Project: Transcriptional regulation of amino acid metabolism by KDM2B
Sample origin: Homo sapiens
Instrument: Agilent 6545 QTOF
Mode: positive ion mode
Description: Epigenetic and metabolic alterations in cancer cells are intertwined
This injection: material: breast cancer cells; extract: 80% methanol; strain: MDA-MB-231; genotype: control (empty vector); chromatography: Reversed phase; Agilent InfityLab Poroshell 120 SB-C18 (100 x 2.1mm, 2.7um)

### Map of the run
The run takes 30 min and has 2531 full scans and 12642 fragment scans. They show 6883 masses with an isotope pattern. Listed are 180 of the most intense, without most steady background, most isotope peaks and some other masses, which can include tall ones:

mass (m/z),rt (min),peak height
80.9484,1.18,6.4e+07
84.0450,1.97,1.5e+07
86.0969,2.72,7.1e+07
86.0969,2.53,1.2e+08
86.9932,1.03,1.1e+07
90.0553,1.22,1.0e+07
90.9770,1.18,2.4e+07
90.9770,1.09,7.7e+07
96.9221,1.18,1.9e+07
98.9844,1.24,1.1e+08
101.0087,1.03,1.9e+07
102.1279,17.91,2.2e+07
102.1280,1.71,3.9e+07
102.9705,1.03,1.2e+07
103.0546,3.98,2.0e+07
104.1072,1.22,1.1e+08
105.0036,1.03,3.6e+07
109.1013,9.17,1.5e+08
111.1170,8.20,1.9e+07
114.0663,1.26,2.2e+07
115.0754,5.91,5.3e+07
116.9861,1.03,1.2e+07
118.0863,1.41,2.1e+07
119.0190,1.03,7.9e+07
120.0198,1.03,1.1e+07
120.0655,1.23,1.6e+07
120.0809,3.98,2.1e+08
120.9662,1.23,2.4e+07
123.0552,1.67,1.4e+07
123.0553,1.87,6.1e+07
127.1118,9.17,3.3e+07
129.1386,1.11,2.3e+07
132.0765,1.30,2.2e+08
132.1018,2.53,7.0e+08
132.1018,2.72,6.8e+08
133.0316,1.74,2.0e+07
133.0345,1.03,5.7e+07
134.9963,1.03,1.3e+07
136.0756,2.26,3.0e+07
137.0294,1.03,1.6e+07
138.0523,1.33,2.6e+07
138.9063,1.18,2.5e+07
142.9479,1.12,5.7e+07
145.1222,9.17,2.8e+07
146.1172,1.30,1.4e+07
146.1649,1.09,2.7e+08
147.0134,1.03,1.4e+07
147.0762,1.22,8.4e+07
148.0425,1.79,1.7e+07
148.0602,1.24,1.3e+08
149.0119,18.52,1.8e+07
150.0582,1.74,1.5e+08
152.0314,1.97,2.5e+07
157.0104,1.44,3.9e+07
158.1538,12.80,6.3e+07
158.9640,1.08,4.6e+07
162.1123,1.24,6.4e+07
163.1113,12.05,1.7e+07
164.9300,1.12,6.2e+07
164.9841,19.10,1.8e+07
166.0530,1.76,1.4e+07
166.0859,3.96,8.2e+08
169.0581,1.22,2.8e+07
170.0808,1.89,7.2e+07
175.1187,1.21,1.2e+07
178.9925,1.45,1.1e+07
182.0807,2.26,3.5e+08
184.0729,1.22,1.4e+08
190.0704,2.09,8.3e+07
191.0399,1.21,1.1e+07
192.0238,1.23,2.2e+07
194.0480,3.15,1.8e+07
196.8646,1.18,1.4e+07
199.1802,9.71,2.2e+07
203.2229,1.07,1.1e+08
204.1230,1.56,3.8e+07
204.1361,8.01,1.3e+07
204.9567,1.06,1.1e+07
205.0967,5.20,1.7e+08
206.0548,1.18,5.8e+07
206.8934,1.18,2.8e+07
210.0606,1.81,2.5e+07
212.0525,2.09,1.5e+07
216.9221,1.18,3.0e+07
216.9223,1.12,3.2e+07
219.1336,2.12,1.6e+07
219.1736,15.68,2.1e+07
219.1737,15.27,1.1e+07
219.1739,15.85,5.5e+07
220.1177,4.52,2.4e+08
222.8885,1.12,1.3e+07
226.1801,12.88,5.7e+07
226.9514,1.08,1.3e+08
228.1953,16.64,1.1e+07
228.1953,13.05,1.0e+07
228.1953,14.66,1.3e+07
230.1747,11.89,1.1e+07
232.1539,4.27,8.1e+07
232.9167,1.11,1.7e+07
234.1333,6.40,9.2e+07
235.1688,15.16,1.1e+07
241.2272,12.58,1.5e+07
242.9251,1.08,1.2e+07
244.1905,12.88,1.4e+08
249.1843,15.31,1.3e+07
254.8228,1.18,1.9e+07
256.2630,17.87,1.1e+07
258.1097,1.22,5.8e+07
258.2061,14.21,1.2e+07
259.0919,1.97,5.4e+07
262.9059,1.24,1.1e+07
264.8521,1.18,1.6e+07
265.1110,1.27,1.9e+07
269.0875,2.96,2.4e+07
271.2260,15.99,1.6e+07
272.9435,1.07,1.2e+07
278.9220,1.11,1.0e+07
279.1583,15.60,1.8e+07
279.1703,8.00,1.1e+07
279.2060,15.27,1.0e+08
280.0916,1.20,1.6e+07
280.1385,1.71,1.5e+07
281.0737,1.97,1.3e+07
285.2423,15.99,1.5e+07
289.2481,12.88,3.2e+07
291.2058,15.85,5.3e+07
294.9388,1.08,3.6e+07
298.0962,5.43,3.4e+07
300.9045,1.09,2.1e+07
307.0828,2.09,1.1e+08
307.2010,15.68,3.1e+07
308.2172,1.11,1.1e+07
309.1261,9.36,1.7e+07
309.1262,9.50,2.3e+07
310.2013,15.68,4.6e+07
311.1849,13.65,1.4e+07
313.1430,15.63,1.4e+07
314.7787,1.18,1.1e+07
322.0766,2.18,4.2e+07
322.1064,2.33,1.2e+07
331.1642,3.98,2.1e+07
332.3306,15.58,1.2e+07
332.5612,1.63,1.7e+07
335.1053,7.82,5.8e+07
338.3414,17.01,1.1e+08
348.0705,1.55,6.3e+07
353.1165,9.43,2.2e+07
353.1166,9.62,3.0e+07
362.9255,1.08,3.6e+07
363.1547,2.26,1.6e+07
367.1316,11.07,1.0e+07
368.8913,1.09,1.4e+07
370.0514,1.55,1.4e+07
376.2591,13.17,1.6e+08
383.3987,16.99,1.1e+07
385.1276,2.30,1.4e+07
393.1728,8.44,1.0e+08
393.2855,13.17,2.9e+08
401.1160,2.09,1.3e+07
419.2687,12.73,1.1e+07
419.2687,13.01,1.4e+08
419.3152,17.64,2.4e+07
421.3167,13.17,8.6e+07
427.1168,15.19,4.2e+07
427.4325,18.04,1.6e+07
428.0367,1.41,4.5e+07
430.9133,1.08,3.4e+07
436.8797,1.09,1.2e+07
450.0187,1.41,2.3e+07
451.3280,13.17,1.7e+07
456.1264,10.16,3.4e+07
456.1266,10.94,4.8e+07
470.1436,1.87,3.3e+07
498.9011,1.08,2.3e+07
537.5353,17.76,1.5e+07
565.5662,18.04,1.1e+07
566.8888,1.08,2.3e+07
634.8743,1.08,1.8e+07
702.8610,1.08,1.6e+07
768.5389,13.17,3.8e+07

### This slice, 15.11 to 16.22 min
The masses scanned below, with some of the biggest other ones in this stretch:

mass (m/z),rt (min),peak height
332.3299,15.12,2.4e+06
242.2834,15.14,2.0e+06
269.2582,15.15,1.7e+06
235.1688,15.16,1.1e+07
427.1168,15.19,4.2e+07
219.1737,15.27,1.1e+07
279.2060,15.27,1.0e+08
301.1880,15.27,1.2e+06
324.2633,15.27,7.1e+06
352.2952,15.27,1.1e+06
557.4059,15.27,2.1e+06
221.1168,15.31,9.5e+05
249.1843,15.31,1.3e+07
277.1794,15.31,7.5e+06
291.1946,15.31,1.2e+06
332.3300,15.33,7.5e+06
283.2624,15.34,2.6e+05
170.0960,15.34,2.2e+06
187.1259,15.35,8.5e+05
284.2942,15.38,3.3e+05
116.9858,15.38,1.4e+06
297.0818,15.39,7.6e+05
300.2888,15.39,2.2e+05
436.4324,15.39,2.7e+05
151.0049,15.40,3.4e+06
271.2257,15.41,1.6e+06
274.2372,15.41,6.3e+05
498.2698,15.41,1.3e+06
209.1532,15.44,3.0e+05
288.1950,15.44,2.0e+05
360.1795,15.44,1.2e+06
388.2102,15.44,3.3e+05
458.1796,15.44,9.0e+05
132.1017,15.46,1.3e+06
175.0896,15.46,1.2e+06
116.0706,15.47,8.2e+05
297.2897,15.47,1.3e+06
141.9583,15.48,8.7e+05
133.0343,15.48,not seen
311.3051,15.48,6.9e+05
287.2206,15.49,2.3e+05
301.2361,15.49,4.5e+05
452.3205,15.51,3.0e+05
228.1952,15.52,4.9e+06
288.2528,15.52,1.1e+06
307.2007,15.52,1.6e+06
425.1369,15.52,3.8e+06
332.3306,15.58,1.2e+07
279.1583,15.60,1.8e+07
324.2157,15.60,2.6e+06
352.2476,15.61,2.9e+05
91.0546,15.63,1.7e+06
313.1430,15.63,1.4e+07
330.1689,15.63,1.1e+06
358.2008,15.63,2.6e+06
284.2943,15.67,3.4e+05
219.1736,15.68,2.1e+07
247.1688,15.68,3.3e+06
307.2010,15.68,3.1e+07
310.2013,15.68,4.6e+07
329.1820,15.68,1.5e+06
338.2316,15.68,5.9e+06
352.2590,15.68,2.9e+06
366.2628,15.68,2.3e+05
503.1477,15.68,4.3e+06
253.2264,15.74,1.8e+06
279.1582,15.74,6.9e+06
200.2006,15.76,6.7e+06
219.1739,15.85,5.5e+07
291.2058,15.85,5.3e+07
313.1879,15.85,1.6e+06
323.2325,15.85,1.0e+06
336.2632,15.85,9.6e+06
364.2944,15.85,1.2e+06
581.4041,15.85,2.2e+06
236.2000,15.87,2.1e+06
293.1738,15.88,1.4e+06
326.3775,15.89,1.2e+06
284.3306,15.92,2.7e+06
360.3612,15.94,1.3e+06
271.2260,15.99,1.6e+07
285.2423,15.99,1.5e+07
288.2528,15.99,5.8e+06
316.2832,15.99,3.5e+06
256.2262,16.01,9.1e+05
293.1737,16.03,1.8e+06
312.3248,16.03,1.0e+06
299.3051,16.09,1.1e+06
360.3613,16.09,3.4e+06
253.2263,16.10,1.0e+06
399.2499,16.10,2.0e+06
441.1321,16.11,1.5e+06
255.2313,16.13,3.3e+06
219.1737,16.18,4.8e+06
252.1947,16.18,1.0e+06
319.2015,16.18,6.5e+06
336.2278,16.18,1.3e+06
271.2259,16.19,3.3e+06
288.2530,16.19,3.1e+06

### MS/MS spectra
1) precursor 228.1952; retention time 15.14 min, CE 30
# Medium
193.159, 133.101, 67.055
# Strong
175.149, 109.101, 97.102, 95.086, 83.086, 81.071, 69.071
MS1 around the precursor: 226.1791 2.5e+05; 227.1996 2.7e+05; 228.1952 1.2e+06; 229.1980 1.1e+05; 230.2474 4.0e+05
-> Composition C13H26NO2+; not identified further. Class: Fatty Acyls.
Annotated peaks: 193.159: C13H21O+ loss of H2O + NH3 | 175.149: C13H19+ loss of 2 H2O + NH3 | 133.101: C10H13+ | 109.101: C8H13+ | 97.102: C7H13+ | 95.086: C7H11+ | 83.086: C6H11+ | 81.071: C6H9+ | 69.071: C5H9+ | 67.055: C5H7+

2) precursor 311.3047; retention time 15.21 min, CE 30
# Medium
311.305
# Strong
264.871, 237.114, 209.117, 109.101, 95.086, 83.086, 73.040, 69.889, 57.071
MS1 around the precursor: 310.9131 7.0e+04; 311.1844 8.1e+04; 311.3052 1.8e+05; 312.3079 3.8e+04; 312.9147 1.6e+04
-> Ion formula probably C19H39N2O+.
Chance of each structure for C19H38N2O [M+H]+: [(Z)-octadec-9-enyl]urea, CCCCCCCCC=CCCCCCCCCNC(N)=O (0.20) | other (0.80)
Annotated peaks: 311.305: C19H39N2O+ (precursor) | 109.101: C8H13+ | 95.086: C7H11+ | 83.086: C6H11+ | 73.040: C2H5N2O+ | 57.071: C4H9+

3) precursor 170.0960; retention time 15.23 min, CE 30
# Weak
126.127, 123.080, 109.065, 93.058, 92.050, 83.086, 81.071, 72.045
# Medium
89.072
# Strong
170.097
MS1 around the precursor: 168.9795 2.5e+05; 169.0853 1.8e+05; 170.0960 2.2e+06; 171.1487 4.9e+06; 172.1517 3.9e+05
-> Composition C12H12N+; not identified further. Possibly formed in the source.

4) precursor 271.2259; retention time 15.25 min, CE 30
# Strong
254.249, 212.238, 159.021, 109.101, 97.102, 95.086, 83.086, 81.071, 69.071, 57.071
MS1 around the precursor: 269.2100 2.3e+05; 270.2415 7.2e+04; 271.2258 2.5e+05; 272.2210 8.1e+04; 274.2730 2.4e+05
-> Likely formula C16H30O3 ([M+H]+, ion C16H31O3+). Class: Fatty Acyls. This scan alone may not settle the call.
Annotated peaks: 109.101: C8H13+ | 97.102: C7H13+ | 95.086: C7H11+ | 83.086: C6H11+ | 81.071: C6H9+ | 69.071: C5H9+ | 57.071: C4H9+

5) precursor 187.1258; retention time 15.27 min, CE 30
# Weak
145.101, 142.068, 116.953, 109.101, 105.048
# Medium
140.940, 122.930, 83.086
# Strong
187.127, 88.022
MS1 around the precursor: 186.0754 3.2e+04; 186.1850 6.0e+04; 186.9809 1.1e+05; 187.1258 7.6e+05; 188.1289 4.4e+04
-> [M+H]+ of C9H18N2S; best candidate, uncertain: 3-cyclohexyl-1,1-dimethylthiourea, CN(C)C(=S)NC1CCCCC1.
Chance of each structure for C9H18N2S [M+H]+: 3-cyclohexyl-1,1-dimethylthiourea, CN(C)C(=S)NC1CCCCC1 (0.62) | other (0.38)
Annotated peaks: 187.127: C9H19N2S+ (precursor) | 109.101: C8H13+ loss of CH6N2S | 105.048: C3H9N2S+ loss of C6H10 | 88.022: C3H6NS+ loss of C6H13N | 83.086: C6H11+

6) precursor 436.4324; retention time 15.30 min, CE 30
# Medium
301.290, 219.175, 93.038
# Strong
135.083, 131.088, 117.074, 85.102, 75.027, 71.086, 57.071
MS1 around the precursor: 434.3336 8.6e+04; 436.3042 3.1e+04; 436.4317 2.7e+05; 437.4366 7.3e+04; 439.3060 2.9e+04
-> Fragments with one fitting formula: 85.102 C6H13+, 71.086 C5H11+.

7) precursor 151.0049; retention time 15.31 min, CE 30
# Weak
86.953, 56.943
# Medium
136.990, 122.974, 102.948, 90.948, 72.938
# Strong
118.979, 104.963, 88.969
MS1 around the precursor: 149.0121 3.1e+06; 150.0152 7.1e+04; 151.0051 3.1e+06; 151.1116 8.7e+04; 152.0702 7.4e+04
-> Reads as inorganic or metal-containing ion.

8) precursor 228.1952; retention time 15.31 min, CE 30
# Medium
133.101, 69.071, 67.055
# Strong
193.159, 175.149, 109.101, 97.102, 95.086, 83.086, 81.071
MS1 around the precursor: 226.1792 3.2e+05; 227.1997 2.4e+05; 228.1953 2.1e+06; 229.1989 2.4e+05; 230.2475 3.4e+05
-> Composition C13H26NO2+; not identified further. Class: Fatty Acyls.
Annotated peaks: 193.159: C13H21O+ loss of H2O + NH3 | 175.149: C13H19+ loss of 2 H2O + NH3 | 133.101: C10H13+ | 109.101: C8H13+ | 97.102: C7H13+ | 95.086: C7H11+ | 83.086: C6H11+ | 81.071: C6H9+ | 69.071: C5H9+ | 67.055: C5H7+

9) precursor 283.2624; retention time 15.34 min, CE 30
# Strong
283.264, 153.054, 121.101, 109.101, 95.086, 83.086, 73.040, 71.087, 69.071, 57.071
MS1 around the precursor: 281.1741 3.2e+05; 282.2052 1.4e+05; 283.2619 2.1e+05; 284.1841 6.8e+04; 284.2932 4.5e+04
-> Likely formula C18H34O2 ([M+H]+, ion C18H35O2+).
Annotated peaks: 283.264: C18H35O2+ (precursor) | 121.101: C9H13+ | 109.101: C8H13+ | 95.086: C7H11+ | 83.086: C6H11+ | 71.087: C5H11+ | 69.071: C5H9+ | 57.071: C4H9+

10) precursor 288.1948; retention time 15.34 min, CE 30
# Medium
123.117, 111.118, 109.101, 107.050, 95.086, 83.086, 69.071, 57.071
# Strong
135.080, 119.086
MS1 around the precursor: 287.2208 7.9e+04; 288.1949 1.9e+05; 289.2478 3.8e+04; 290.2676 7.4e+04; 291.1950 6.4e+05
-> Likely formula C18H22O2 ([M+NH4]+, ion C18H26NO2+).
Chance of each structure for C18H22O2 [M+NH4]+: Dicumyl peroxide, CC(C)(OOC(C)(C)c1ccccc1)c1ccccc1 (0.16) | other (0.84)
Annotated peaks: 135.080: C9H11O+ | 123.117: C9H15+ | 119.086: C9H11+ | 111.118: C8H15+ | 109.101: C8H13+ | 107.050: C7H7O+ | 95.086: C7H11+ | 83.086: C6H11+ | 69.071: C5H9+ | 57.071: C4H9+

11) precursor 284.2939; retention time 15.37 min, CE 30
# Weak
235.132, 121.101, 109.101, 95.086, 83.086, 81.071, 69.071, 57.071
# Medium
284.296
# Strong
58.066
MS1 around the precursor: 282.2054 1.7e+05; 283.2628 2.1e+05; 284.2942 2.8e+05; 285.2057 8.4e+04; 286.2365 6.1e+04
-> Composition C18H38NO+; not identified further. Another ion of the same compound would help confirm this.
Annotated peaks: 284.296: C18H38NO+ (precursor) | 121.101: C9H13+ | 109.101: C8H13+ | 95.086: C7H11+ | 83.086: C6H11+ | 81.071: C6H9+ | 69.071: C5H9+ | 57.071: C4H9+

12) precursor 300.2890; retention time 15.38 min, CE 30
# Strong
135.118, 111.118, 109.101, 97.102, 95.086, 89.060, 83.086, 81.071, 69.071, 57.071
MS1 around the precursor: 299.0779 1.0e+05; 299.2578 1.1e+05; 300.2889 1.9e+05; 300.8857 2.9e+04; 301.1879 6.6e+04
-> Composition C18H38NO2+; not identified further.
Chance of each structure for C18H37NO2 [M+H]+: 6-hydroxyoctadecanamide, CCCCCCCCCCCCC(O)CCCCC(N)=O (0.05) | 7-hydroxyoctadecanamide, CCCCCCCCCCCC(O)CCCCCC(N)=O (0.04) | 3-hydroxyoctadecanamide, CCCCCCCCCCCCCCCC(O)CC(N)=O (in silico) (0.04) | 4-hydroxyoctadecanamide, CCCCCCCCCCCCCCC(O)CCC(N)=O (0.03) | other (0.84)
Annotated peaks: 135.118: C10H15+ | 111.118: C8H15+ | 109.101: C8H13+ | 97.102: C7H13+ | 95.086: C7H11+ | 83.086: C6H11+ | 81.071: C6H9+ | 69.071: C5H9+ | 57.071: C4H9+

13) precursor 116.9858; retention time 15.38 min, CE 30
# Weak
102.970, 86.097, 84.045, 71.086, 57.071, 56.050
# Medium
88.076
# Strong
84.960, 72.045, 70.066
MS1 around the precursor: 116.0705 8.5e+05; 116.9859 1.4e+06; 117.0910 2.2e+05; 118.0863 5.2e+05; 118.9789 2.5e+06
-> Losses from the precursor: CH4O to 84.960.

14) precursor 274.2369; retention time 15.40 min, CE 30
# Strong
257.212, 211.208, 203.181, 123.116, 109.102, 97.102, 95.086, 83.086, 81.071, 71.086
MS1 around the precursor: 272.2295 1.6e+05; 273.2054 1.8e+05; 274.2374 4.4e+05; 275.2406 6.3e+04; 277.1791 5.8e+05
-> Composition C15H32NO3+; not identified further.
Annotated peaks: 257.212: C15H29O3+ loss of NH3 | 203.181: C15H23+ | 123.116: C9H15+ | 109.102: C8H13+ | 97.102: C7H13+ | 95.086: C7H11+ | 83.086: C6H11+ | 81.071: C6H9+ | 71.086: C5H11+

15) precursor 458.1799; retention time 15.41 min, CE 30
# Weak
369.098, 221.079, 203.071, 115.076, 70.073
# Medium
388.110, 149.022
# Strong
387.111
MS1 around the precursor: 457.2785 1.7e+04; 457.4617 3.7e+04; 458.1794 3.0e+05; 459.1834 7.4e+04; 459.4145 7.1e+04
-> Likely formula C24H24O8 ([M+NH4]+, ion C24H28NO8+).

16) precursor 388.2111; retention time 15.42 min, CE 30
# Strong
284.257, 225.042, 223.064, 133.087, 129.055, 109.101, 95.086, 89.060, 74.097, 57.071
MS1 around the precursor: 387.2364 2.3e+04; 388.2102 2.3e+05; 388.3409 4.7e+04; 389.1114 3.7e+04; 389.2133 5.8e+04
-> Ion formula probably C22H30NO5+.
Annotated peaks: 129.055: C6H9O3+ | 109.101: C8H13+ | 95.086: C7H11+ | 57.071: C4H9+

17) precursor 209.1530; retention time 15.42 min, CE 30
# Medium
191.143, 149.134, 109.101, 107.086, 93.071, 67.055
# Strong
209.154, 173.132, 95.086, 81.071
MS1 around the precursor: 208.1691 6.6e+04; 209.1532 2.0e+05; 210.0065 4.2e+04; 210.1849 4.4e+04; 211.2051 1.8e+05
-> Composition C13H21O2+; not identified further.
Annotated peaks: 209.154: C13H21O2+ (precursor) | 191.143: C13H19O+ loss of H2O | 173.132: C13H17+ loss of 2 H2O | 149.134: C11H17+ loss of C2H4O2 | 109.101: C8H13+ | 107.086: C8H11+ | 95.086: C7H11+ | 93.071: C7H9+ | 81.071: C6H9+ | 67.055: C5H7+

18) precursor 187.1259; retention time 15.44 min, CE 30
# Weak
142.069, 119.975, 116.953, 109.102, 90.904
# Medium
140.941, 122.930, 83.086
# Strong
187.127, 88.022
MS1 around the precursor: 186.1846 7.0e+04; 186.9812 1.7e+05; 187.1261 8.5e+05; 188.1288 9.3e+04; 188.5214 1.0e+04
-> [M+H]+ of C9H18N2S; best candidate, uncertain: 3-cyclohexyl-1,1-dimethylthiourea, CN(C)C(=S)NC1CCCCC1.
Chance of each structure for C9H18N2S [M+H]+: 3-cyclohexyl-1,1-dimethylthiourea, CN(C)C(=S)NC1CCCCC1 (0.62) | other (0.38)
Annotated peaks: 187.127: C9H19N2S+ (precursor) | 142.069: C7H12NS+ loss of C2H7N | 109.102: C8H13+ loss of CH6N2S | 88.022: C3H6NS+ loss of C6H13N | 83.086: C6H11+

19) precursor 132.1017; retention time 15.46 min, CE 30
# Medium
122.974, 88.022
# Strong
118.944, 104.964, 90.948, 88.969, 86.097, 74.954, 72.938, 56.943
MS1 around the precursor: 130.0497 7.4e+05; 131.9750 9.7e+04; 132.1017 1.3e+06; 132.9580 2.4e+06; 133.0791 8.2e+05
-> Composition C6H14NO2+; not identified further. Some main peaks are unassigned, so the spectrum may be mixed.

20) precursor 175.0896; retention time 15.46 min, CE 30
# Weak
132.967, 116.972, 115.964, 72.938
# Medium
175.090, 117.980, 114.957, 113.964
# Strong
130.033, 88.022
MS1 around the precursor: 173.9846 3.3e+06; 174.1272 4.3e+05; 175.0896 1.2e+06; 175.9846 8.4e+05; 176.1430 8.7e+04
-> [M+H]+ of C7H14N2OS; best candidate, uncertain: N,N-dimethylmorpholine-4-carbothioamide, CN(C)C(=S)N1CCOCC1.
Chance of each structure for C7H14N2OS [M+H]+: N,N-dimethylmorpholine-4-carbothioamide, CN(C)C(=S)N1CCOCC1 (0.54) | other (0.46)
Annotated peaks: 175.090: C7H15N2OS+ (precursor) | 130.033: C5H8NOS+ loss of C2H7N | 88.022: C3H6NS+ loss of C4H9NO

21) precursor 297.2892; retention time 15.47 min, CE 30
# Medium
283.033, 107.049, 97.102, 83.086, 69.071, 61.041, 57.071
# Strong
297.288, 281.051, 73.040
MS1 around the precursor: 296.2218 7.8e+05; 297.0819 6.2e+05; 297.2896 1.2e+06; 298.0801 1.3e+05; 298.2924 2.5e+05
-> Ion formula probably C18H37N2O+.
Chance of each structure for C18H36N2O [M+H]+: [(Z)-heptadec-8-enyl]urea, CCCCCCCCC=CCCCCCCCNC(N)=O (0.42) | other (0.58)
Annotated peaks: 297.288: C18H37N2O+ (precursor) | 107.049: C7H7O+ | 97.102: C7H13+ | 83.086: C6H11+ | 73.040: C2H5N2O+ | 69.071: C5H9+ | 57.071: C4H9+

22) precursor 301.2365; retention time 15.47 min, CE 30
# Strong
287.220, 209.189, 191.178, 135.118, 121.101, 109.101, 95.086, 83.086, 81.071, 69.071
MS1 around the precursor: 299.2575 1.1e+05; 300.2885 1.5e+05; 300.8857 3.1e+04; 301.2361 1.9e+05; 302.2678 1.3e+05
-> Likely formula C17H32O4 ([M+H]+, ion C17H33O4+). Class: Fatty Acyls.
Chance of each structure for C17H32O4 [M+H]+: Dimethyl Pentadecanedioate, COC(=O)CCCCCCCCCCCCCC(=O)OC (0.15) | other (0.85)
Annotated peaks: 135.118: C10H15+ | 121.101: C9H13+ | 109.101: C8H13+ | 95.086: C7H11+ | 83.086: C6H11+ | 81.071: C6H9+ | 69.071: C5H9+

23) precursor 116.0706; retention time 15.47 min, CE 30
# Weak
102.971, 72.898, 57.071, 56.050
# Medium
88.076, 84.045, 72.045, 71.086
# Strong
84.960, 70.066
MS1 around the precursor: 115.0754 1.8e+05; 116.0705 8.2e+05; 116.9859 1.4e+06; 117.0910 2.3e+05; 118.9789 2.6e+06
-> Ion formula probably C5H10NO2+. The call may need more than this one scan.
Annotated peaks: 88.076: C4H10NO+ loss of CO | 84.045: C4H6NO+ loss of CH4O | 72.045: C3H6NO+ loss of C2H4O | 70.066: C4H8N+ loss of CH2O2 | 57.071: C4H9+ loss of CHNO2 | 56.050: C3H6N+ loss of C2H4O2

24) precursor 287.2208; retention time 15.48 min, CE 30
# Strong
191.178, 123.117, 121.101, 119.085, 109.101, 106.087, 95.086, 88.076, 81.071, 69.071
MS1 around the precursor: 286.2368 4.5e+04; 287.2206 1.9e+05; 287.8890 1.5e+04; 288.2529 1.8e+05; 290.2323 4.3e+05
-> Likely formula C16H30O4 ([M+H]+, ion C16H31O4+).
Annotated peaks: 123.117: C9H15+ | 121.101: C9H13+ | 119.085: C9H11+ | 109.101: C8H13+ | 95.086: C7H11+ | 81.071: C6H9+ | 69.071: C5H9+

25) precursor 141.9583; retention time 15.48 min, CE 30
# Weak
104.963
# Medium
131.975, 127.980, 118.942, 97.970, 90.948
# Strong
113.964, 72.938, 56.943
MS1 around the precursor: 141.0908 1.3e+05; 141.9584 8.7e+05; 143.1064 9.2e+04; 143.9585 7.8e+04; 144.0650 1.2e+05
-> Reads as inorganic or metal-containing ion.

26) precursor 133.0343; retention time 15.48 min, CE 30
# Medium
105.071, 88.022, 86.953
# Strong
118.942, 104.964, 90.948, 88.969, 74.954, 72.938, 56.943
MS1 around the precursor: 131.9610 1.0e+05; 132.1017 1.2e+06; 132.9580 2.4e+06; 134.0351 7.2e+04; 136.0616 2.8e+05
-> Reads as inorganic or metal-containing ion.

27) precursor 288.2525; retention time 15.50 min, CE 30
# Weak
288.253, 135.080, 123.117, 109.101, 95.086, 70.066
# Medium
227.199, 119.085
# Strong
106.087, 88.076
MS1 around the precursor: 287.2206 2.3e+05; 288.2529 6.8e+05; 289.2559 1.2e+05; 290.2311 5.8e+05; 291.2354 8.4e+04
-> Putatively Lauryl diethanolamide (C16H33NO3, [M+H]+): C(CCC)CCCCCCCC(=O)N(CCO)CCO The spectrum does not place double bonds or branches. Class: Lipids and lipid-like molecules > Fatty Acyls.
Annotated peaks: 288.253: C16H34NO3+ (precursor) | 109.101: C8H13+ | 106.087: C4H12NO2+ | 95.086: C7H11+ | 88.076: C4H10NO+ | 70.066: C4H8N+

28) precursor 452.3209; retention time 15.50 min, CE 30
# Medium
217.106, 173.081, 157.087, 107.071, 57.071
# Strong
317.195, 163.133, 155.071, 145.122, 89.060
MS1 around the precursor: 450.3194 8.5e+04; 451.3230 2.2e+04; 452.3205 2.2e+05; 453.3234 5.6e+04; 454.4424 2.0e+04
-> Likely Bis[2-(2-butoxyethoxy)ethyl] hexandioate, CCCCOCCOCCOC(=O)CCCCC(=O)OCCOCCOCCCC (C22H42O8, [M+NH4]+).
Chance of each structure for C22H42O8 [M+NH4]+: Bis[2-(2-butoxyethoxy)ethyl] hexandioate, CCCCOCCOCCOC(=O)CCCCC(=O)OCCOCCOCCCC (0.70) | other (0.30)
Annotated peaks: 173.081: C8H13O4+ | 163.133: C8H19O3+ (piece *OCCOCCOCCCC) | 157.087: C8H13O3+ | 155.071: C8H11O3+ | 145.122: C8H17O2+ (piece *CCOCCOCCCC) | 107.071: C4H11O3+ | 89.060: C4H9O2+ | 57.071: C4H9+ (piece *CCCC)

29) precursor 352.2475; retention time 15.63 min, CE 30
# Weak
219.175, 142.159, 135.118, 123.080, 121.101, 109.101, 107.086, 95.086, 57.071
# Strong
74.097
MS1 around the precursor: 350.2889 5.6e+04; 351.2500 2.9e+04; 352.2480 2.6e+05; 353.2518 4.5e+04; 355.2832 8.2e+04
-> Composition C20H34NO4+; not identified further.
Annotated peaks: 219.175: C15H23O+ | 123.080: C8H11O+ | 121.101: C9H13+ | 109.101: C8H13+ | 95.086: C7H11+ | 74.097: C4H12N+

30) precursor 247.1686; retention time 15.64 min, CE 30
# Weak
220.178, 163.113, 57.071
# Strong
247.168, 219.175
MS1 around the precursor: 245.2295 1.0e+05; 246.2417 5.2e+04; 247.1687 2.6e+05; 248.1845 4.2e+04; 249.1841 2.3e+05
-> Composition C16H23O2+; not identified further.
Chance of each structure for C16H22O2 [M+H]+: CC(C)(C)c1cc(C=O)c(C(C)(C)C)cc1C=O (in silico) (0.11) | other (0.89)
Annotated peaks: 247.168: C16H23O2+ (precursor) | 219.175: C15H23O+ loss of CO | 57.071: C4H9+

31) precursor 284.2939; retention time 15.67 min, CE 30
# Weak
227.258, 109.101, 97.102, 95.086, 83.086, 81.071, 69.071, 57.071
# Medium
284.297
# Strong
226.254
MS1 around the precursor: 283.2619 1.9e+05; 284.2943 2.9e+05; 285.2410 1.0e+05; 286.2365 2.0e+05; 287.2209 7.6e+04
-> Likely formula C18H37NO ([M+H]+, ion C18H38NO+).
Annotated peaks: 284.297: C18H38NO+ (precursor) | 226.254: C15H32N+ loss of C3H6O | 109.101: C8H13+ | 97.102: C7H13+ | 95.086: C7H11+ | 83.086: C6H11+ | 81.071: C6H9+ | 69.071: C5H9+ | 57.071: C4H9+

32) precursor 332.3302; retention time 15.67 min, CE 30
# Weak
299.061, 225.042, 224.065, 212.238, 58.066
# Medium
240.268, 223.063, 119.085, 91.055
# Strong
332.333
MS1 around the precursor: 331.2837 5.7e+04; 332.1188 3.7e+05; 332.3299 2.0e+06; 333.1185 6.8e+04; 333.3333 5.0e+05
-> Composition C23H42N+; not identified further. Class: Benzene and substituted derivatives.
Annotated peaks: 332.333: C23H42N+ (precursor) | 212.238: C14H30N+ | 119.085: C9H11+ | 91.055: C7H7+ | 58.066: C3H8N+

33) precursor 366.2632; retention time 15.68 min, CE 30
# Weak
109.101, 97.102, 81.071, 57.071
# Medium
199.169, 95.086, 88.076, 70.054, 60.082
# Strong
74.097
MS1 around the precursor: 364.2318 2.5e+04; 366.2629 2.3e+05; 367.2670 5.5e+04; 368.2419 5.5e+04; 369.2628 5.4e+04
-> Composition C21H36NO4+; not identified further.
Annotated peaks: 199.169: C12H23O2+ | 109.101: C8H13+ | 97.102: C7H13+ | 95.086: C7H11+ | 81.071: C6H9+ | 57.071: C4H9+

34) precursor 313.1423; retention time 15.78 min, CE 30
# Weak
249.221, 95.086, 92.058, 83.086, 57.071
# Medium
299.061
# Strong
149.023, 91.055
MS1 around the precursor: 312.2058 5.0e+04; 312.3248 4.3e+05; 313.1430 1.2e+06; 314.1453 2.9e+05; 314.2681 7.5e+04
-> Benzyl butyl phthalate, CCCCOC(=O)c1ccccc1C(=O)OCc1ccccc1 or a close isomer (C19H20O4, [M+H]+). Class: Benzene and substituted derivatives.
Annotated peaks: 149.023: C8H5O3+ | 91.055: C7H7+ | 57.071: C4H9+

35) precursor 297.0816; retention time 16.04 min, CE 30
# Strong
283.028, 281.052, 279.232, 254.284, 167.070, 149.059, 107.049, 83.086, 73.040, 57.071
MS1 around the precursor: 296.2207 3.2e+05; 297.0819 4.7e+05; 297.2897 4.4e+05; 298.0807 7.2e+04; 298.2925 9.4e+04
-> Fragments with one fitting formula: 83.086 C6H11+, 73.040 C2H5N2O+.

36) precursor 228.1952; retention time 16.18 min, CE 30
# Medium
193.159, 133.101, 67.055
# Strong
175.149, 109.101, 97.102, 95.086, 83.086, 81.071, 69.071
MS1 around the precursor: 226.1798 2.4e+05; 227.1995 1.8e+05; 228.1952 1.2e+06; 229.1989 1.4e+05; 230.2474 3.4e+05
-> Composition C13H26NO2+; not identified further. Class: Fatty Acyls.
Annotated peaks: 193.159: C13H21O+ loss of H2O + NH3 | 175.149: C13H19+ loss of 2 H2O + NH3 | 133.101: C10H13+ | 109.101: C8H13+ | 97.102: C7H13+ | 95.086: C7H11+ | 83.086: C6H11+ | 81.071: C6H9+ | 69.071: C5H9+ | 67.055: C5H7+

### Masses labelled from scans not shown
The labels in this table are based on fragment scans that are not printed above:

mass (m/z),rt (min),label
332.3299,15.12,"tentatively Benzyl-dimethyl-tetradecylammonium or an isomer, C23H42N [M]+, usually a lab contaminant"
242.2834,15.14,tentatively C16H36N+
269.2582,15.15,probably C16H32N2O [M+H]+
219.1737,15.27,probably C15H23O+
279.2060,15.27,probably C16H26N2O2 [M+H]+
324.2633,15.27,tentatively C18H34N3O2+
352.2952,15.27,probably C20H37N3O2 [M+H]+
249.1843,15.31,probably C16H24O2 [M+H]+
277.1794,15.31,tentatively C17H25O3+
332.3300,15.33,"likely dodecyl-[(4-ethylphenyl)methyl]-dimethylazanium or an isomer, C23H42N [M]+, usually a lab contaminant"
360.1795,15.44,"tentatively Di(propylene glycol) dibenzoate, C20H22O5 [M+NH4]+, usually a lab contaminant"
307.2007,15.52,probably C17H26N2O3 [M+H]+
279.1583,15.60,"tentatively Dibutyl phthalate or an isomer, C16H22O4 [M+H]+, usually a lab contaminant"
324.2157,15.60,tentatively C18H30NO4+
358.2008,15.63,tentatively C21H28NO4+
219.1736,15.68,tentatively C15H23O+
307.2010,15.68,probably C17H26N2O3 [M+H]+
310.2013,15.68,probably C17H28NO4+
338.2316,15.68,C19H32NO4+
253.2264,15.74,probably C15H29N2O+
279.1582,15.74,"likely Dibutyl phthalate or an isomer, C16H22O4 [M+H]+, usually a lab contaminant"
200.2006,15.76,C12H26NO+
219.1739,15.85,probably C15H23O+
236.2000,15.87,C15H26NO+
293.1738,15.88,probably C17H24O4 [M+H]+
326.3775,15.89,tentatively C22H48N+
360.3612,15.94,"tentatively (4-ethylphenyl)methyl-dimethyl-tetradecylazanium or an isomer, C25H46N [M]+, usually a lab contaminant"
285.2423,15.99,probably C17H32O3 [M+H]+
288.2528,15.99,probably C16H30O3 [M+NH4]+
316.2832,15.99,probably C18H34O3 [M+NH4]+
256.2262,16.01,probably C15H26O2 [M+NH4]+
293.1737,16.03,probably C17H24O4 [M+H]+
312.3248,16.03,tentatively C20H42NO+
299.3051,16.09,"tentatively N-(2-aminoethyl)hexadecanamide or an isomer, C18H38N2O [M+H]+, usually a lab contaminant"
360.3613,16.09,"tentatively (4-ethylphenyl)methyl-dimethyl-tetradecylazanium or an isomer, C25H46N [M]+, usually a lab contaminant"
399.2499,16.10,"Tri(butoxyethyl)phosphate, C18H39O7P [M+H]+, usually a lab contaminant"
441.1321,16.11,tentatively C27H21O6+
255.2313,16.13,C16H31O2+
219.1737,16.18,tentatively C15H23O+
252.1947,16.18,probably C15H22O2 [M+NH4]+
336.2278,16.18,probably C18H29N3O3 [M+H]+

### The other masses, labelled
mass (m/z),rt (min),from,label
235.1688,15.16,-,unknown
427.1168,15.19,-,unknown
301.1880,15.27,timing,probably [M+Na]+ of the molecule that gives 279.2060 (C16H26N2O2)
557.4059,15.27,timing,probably [2M+H]+ of the molecule that gives 279.2060 (C16H26N2O2)
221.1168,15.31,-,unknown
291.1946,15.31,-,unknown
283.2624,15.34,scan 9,probably C18H34O2 [M+H]+
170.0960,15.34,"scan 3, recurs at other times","probably C12H12N+ (perhaps background, or a peak's tail)"
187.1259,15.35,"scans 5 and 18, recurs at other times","tentatively 3-cyclohexyl-1,1-dimethylthiourea, C9H18N2S [M+H]+ (perhaps background, or a peak's tail)"
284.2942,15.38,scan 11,probably C18H38NO+
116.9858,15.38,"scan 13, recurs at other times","unknown (perhaps background, or a peak's tail)"
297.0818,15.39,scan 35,unknown
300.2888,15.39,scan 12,C18H38NO2+
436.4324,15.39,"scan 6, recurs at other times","unknown (perhaps background, or a peak's tail)"
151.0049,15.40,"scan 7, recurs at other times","probably an inorganic or metal-containing ion (perhaps background, or a peak's tail)"
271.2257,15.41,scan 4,probably C16H30O3 [M+H]+
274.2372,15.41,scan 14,C15H32NO3+
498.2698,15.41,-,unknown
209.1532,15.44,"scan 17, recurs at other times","C13H21O2+ (perhaps background, or a peak's tail)"
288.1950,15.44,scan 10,probably C18H22O2 [M+NH4]+
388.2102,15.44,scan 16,tentatively C22H30NO5+
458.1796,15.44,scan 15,probably C24H24O8 [M+NH4]+
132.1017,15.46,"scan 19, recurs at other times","probably C6H14NO2+ (the spectrum may be mixed) (perhaps background, or a peak's tail)"
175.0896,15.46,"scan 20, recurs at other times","tentatively N,N-dimethylmorpholine-4-carbothioamide, C7H14N2OS [M+H]+ (perhaps background, or a peak's tail)"
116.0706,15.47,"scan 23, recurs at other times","tentatively C5H10NO2+ (perhaps background, or a peak's tail)"
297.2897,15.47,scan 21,tentatively C18H37N2O+
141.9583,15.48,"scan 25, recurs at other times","probably an inorganic or metal-containing ion (perhaps background, or a peak's tail)"
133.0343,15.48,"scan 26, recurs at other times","probably an inorganic or metal-containing ion (not in the survey scan, so doubtful) (perhaps background, or a peak's tail)"
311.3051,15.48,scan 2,tentatively C19H39N2O+
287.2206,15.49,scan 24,probably C16H30O4 [M+H]+
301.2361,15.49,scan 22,probably C17H32O4 [M+H]+
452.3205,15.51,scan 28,"likely Bis[2-(2-butoxyethoxy)ethyl] hexandioate, C22H42O8 [M+NH4]+, usually a lab contaminant"
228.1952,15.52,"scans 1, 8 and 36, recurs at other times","C13H26NO2+ (perhaps background, or a peak's tail)"
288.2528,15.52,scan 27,"putatively Lauryl diethanolamide or an isomer, C16H33NO3 [M+H]+, usually a lab contaminant"
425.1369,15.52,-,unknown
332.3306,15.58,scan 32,C23H42N+
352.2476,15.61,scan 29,C20H34NO4+
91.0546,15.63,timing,"probably an in-source fragment of the molecule that gives 313.1430 (Benzyl butyl phthalate or an isomer), usually a lab contaminant"
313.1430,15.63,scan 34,"Benzyl butyl phthalate or an isomer, C19H20O4 [M+H]+, usually a lab contaminant"
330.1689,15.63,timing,"probably [M+NH4]+ of the molecule that gives 313.1430 (Benzyl butyl phthalate or an isomer), usually a lab contaminant"
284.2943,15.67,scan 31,probably C18H37NO [M+H]+
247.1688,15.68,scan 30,C16H23O2+
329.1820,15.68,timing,probably [M+Na]+ of the molecule that gives 307.2010 (C17H26N2O3)
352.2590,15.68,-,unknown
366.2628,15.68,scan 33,C21H36NO4+
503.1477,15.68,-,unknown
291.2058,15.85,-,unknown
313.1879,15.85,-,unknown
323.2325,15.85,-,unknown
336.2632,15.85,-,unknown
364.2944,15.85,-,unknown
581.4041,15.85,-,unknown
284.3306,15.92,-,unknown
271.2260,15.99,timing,probably [M+H]+ of the molecule that gives 288.2528 (C16H30O3)
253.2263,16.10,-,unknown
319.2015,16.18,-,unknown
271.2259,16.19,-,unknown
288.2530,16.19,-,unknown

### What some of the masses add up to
- At 15.27 min, 3 masses probably come from one molecule, C16H26N2O2: 279.2060 [M+H]+, 301.1880 [M+Na]+ and 557.4059 [2M+H]+.
- At 15.63 min, 3 masses probably come from one molecule, Benzyl butyl phthalate or an isomer (C19H20O4), usually a lab contaminant: 313.1430 [M+H]+, 330.1689 [M+NH4]+ and 91.0546 fragment.
- At 15.68 min, 2 masses probably come from one molecule, C17H26N2O3: 307.2010 [M+H]+ and 329.1820 [M+Na]+.
- At 15.99 min, 2 masses probably come from one molecule, C16H30O3: 288.2528 [M+NH4]+ and 271.2260 [M+H]+.